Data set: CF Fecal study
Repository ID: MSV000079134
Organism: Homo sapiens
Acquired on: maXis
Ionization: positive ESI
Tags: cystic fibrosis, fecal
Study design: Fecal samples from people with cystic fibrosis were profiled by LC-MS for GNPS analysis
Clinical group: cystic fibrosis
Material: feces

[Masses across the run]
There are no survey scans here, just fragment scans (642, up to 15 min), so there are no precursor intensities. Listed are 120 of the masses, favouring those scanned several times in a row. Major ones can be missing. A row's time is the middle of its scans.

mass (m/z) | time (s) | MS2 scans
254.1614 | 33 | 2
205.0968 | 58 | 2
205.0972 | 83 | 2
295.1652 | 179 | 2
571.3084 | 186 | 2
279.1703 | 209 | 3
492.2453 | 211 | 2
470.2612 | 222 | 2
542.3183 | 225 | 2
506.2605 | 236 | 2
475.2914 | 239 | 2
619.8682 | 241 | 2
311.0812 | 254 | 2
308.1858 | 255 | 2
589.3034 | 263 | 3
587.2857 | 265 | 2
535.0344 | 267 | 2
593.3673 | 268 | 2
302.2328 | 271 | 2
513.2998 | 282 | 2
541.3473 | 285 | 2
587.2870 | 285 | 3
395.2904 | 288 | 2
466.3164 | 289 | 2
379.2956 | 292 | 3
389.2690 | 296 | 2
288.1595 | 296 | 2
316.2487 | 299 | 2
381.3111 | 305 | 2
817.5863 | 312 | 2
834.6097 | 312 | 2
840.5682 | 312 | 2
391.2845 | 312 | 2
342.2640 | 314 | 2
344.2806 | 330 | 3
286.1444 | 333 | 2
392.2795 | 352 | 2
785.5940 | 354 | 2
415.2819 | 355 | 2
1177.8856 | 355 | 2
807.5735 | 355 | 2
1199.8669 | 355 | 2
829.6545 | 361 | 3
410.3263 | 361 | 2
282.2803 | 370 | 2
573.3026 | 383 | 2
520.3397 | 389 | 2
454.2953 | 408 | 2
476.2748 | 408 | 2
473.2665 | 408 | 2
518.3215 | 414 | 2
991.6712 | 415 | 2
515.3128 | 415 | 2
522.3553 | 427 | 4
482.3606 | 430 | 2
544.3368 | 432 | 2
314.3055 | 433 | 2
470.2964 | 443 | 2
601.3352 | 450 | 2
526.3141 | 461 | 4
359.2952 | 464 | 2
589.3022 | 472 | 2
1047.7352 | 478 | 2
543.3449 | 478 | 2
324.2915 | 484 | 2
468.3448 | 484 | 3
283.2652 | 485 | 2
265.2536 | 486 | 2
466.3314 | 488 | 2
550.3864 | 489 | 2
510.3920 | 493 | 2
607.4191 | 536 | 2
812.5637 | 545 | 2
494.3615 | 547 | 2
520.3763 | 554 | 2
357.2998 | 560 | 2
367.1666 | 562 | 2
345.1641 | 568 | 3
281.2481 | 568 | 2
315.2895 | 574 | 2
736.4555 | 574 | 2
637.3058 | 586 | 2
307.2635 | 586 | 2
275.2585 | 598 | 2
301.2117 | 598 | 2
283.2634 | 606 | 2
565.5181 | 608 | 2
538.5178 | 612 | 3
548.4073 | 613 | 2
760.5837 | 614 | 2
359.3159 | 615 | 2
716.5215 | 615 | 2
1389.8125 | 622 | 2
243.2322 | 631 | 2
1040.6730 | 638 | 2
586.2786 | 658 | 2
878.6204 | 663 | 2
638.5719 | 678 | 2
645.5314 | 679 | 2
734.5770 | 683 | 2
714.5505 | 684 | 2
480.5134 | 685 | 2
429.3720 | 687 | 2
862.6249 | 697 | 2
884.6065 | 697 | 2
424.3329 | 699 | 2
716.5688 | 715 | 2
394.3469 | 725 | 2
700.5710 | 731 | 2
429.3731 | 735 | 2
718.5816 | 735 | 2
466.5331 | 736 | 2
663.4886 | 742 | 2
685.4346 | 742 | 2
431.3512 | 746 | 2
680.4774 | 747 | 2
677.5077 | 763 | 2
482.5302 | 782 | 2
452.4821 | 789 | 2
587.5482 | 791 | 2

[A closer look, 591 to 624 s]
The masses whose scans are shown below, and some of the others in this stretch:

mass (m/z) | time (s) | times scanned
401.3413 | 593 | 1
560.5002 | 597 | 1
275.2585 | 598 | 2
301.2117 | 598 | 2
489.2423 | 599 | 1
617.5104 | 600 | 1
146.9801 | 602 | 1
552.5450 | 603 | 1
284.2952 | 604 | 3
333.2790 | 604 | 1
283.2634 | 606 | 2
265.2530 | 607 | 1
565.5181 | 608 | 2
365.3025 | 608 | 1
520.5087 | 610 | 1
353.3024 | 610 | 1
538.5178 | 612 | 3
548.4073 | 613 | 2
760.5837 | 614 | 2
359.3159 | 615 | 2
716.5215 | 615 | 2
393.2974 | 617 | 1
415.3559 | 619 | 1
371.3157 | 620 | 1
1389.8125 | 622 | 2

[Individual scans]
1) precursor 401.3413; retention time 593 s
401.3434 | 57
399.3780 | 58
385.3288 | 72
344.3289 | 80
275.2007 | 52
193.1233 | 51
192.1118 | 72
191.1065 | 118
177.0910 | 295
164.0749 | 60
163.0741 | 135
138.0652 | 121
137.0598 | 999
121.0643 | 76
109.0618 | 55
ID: Composition C27H45O2+; not identified further. Estimated probability 0.99. Likely class: Prenol lipids.
Annotated peaks: 401.3434 = C27H45O2+ (precursor); 275.2007 = C18H27O2+; 193.1233 = C12H17O2+; 191.1065 = C12H15O2+; 177.0910 = C11H13O2+; 137.0598 = C8H9O2+; 121.0643 = C8H9O+

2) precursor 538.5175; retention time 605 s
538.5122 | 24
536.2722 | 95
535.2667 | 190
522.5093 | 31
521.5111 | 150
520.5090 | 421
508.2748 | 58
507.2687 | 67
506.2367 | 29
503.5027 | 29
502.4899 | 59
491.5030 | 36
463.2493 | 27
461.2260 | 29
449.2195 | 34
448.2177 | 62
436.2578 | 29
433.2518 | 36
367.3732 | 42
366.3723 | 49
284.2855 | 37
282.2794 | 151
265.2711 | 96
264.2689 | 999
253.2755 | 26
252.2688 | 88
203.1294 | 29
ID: Lipid: Cer 18:1;O2/16:0 (C34H67NO3, [M+H]+).
Annotated peaks: 520.5090 = C34H66NO2+ (H2O lost); 366.3723 = C24H48NO+; 282.2794 = C18H36NO+; 264.2689 = C18H34N+; 252.2688 = C17H34N+

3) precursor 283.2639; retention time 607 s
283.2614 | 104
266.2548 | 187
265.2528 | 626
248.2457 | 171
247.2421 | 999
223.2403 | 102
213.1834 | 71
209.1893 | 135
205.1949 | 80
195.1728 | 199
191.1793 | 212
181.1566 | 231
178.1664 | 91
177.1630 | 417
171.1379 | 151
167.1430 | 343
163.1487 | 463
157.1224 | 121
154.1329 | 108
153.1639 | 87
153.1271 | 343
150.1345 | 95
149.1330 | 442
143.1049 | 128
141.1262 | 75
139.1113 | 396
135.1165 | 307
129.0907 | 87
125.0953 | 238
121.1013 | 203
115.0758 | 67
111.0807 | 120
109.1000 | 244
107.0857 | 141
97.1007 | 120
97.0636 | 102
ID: Composition C18H35O2+; not identified further. Estimated probability 1.00. Likely class: Fatty Acyls. Possibly formed in the source.
Annotated peaks: 283.2614 = C18H35O2+ (precursor); 265.2528 = C18H33O+ (H2O lost); 247.2421 = C18H31+ (2 H2O lost); 209.1893 = C14H25O+ (C4H10O lost); 205.1949 = C15H25+; 171.1379 = C10H19O2+; 167.1430 = C11H19O+; 157.1224 = C9H17O2+; 153.1639 = C11H21+; 153.1271 = C10H17O+; 149.1330 = C11H17+; 139.1113 = C9H15O+; 135.1165 = C10H15+; 129.0907 = C7H13O2+; 125.0953 = C8H13O+; 121.1013 = C9H13+; 115.0758 = C6H11O2+; 111.0807 = C7H11O+; 107.0857 = C8H11+; 97.1007 = C7H13+

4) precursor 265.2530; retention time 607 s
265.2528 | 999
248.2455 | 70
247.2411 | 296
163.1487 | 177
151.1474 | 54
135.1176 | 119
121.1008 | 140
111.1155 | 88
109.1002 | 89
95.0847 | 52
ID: Ion formula probably C18H33O+. Possibly formed in the source. Estimated probability 0.80.
Annotated peaks: 265.2528 = C18H33O+ (precursor); 247.2411 = C18H31+ (H2O lost); 163.1487 = C12H19+; 151.1474 = C11H19+; 135.1176 = C10H15+; 121.1008 = C9H13+; 109.1002 = C8H13+; 95.0847 = C7H11+

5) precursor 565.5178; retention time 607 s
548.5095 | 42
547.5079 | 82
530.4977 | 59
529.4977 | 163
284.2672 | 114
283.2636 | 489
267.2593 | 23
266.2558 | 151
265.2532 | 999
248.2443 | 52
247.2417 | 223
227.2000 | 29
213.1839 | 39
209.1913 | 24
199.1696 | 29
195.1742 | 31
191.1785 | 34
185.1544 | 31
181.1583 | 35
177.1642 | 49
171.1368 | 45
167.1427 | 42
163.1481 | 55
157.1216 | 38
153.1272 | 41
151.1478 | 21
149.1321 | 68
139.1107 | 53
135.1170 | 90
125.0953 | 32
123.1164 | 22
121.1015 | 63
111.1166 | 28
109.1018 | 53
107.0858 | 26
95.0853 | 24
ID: Composition C36H69O4+; not identified further. Estimated probability 1.00. Likely class: Fatty Acyls.
Annotated peaks: 547.5079 = C36H67O3+ (H2O lost); 529.4977 = C36H65O2+ (2 H2O lost); 283.2636 = C18H35O2+; 265.2532 = C18H33O+; 247.2417 = C18H31+; 177.1642 = C13H21+; 167.1427 = C11H19O+; 163.1481 = C12H19+; 153.1272 = C10H17O+; 149.1321 = C11H17+; 135.1170 = C10H15+; 121.1015 = C9H13+; 109.1018 = C8H13+

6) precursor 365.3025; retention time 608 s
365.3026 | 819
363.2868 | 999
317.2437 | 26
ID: Ion formula probably C21H42NaO3+. This scan alone may not settle the call.

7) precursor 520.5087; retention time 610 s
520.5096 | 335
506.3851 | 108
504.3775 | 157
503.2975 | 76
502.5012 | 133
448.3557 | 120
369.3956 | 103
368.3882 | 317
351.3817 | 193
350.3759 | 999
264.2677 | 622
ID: Composition C34H66NO2+; not identified further. This scan alone may not settle the call.

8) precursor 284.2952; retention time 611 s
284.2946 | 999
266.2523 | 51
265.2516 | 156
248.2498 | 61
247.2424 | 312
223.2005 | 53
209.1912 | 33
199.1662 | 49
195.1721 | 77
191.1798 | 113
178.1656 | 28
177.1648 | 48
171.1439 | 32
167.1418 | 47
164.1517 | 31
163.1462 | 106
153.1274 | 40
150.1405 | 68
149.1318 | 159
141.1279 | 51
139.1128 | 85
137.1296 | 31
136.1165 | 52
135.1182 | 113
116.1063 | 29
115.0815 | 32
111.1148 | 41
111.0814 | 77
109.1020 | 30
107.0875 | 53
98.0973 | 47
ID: Composition C18H38NO+; not identified further. This scan alone may not settle the call.

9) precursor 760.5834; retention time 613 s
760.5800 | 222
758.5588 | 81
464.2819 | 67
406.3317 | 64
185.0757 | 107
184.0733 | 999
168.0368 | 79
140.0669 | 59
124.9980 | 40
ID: PC 34:1, C42H82NO8P, [M+H]+; phosphatidylcholine by its class-specific fragments.
Annotated peaks: 760.5800 = C42H83NO8P+ (precursor); 406.3317 = C25H44NO3+; 184.0733 = C5H15NO4P+

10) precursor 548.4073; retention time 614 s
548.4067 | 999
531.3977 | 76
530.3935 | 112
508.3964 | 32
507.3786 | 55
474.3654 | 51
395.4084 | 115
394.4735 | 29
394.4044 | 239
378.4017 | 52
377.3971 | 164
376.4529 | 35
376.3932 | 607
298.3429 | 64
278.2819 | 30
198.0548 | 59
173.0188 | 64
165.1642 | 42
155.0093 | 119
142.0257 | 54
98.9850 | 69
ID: Probably LPE O-24:2, C29H58NO6P, as [M+H]+. Estimated probability 0.79.
Annotated peaks: 548.4067 = C29H59NO6P+ (precursor); 507.3786 = C27H56O6P+ (C2H3N lost); 394.4044 = C26H52NO+; 376.3932 = C26H50N+; 165.1642 = C12H21+; 142.0257 = C2H9NO4P+; 98.9850 = H4O4P+

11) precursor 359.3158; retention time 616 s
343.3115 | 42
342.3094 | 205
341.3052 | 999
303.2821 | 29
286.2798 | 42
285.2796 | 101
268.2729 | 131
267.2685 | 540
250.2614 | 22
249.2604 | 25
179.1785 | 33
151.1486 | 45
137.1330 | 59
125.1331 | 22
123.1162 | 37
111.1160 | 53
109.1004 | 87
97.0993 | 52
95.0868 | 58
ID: Probably MG 18:0, C21H42O4, as [M+H]+. Estimated probability 0.75.
Annotated peaks: 341.3052 = C21H41O3+ (H2O lost); 285.2796 = C18H37O2+ (C3H6O2 lost); 267.2685 = C18H35O+ (C3H8O3 lost); 151.1486 = C11H19+; 137.1330 = C10H17+; 111.1160 = C8H15+; 109.1004 = C8H13+

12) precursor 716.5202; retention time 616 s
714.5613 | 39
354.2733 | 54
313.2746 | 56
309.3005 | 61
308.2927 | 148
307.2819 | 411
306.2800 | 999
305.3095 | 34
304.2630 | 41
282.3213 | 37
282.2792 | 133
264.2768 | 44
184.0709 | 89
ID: C39H75NO8P+; most likely C39H74NO8P as [M+H]+. No structure assigned. Estimated probability 0.91. Likely class: Glycerophospholipids. This scan alone may not settle the call.
Annotated peaks: 313.2746 = C19H37O3+; 306.2800 = C20H36NO+; 304.2630 = C20H34NO+; 282.2792 = C18H36NO+

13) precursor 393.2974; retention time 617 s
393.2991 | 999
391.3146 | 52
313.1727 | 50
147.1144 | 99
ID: Composition C22H42NaO4+; not identified further. Another ion of the same compound would help confirm this.

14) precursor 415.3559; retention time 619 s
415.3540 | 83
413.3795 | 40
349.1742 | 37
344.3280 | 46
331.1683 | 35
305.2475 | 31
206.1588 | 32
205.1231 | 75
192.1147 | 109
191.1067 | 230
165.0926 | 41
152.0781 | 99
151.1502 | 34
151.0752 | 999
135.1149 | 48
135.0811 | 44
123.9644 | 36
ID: Ion formula probably C28H47O2+. Estimated probability 0.87. Likely class: Prenol lipids.
Ranked candidates for C28H46O2 [M+H]+: CC(C)=CCCC(C)CCCC(C)CCCC1(C)CCc2cc(O)c(C)c(C)c2O1, p=28%; CC(C)=CCCC(C)CCCC(C)CCCC1(C)CCc2c(C)c(O)cc(C)c2O1, p=13%; other, p=59%
Annotated peaks: 415.3540 = C28H47O2+ (precursor); 205.1231 = C13H17O2+; 192.1147 = C12H16O2+•; 191.1067 = C12H15O2+; 151.0752 = C9H11O2+; 135.0811 = C9H11O+

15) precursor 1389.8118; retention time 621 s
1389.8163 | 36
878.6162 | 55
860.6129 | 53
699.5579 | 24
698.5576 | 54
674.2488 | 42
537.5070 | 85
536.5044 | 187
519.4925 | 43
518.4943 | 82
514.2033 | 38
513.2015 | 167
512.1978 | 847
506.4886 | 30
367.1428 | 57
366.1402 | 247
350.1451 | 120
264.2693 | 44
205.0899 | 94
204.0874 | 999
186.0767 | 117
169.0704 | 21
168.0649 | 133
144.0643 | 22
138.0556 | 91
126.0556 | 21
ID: Tentatively Fuc-GA1 t18:0/16:1, CCCCCCC=CCCCCCCCC(=O)NC(COC1OC(CO)C(OC2OC(CO)C(OC3OC(CO)C(O)C(OC4OC(CO)C(O)C(O)C4OC4OC(C)C(O)C(O)C4O)C3NC(C)=O)C(O)C2O)C(O)C1O)C(O)C(O)CCCCCCCCCCCCCC or a related isomer (C66H120N2O28, [M+H]+). Estimated probability 0.52. Likely class: Sphingolipids.
Ranked candidates for C66H120N2O28 [M+H]+: Fuc-GA1 t18:0/16:1, CCCCCCC=CCCCCCCCC(=O)NC(COC1OC(CO)C(OC2OC(CO)C(OC3OC(CO)C(O)C(OC4OC(CO)C(O)C(O)C4OC4OC(C)C(O)C(O)C4O)C3NC(C)=O)C(O)C2O)C(O)C1O)C(O)C(O)CCCCCCCCCCCCCC, p=15%; other, p=85%
Annotated peaks: 1389.8163 = C66H121N2O28+ (precursor); 878.6162 = C46H88NO14+; 519.4925 = C38H63+; 518.4943 = C34H64NO2+; 366.1402 = C14H24NO10+; 350.1451 = C14H24NO9+; 264.2693 = C18H34N+; 204.0874 = C8H14NO5+; 186.0767 = C8H12NO4+; 168.0649 = C8H10NO3+; 138.0556 = C7H8NO2+

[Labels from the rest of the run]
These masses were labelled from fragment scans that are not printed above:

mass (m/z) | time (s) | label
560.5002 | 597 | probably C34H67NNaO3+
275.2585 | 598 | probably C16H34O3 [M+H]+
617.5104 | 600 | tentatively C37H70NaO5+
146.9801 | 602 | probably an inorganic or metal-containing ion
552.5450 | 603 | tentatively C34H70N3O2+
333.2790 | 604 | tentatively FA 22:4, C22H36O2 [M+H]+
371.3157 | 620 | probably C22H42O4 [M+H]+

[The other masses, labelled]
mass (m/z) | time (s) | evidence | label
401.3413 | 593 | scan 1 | C27H45O2+
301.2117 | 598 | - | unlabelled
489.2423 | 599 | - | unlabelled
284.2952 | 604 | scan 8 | probably C18H38NO+
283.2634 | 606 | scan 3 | C18H35O2+
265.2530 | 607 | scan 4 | tentatively C18H33O+
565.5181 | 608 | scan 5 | C36H69O4+
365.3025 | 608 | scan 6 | tentatively C21H42NaO3+
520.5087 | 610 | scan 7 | probably C34H66NO2+
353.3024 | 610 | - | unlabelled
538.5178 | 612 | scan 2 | Cer 18:1;O2/16:0, C34H67NO3 [M+H]+
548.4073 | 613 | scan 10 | likely LPE O-24:2, C29H58NO6P [M+H]+
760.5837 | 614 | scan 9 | PC 34:1, C42H82NO8P [M+H]+
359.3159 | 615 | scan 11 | likely MG 18:0, C21H42O4 [M+H]+
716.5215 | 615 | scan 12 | probably C39H74NO8P [M+H]+
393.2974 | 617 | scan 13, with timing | probably [M+Na]+ of the molecule that gives 371.3157 (C22H42O4)
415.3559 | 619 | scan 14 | tentatively C28H47O2+
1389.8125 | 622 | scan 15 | tentatively Fuc-GA1 t18:0/16:1 or an isomer, C66H120N2O28 [M+H]+

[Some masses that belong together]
- At 620 s, 2 masses probably come from one molecule, C22H42O4: 371.3157 [M+H]+ and 393.2974 [M+Na]+.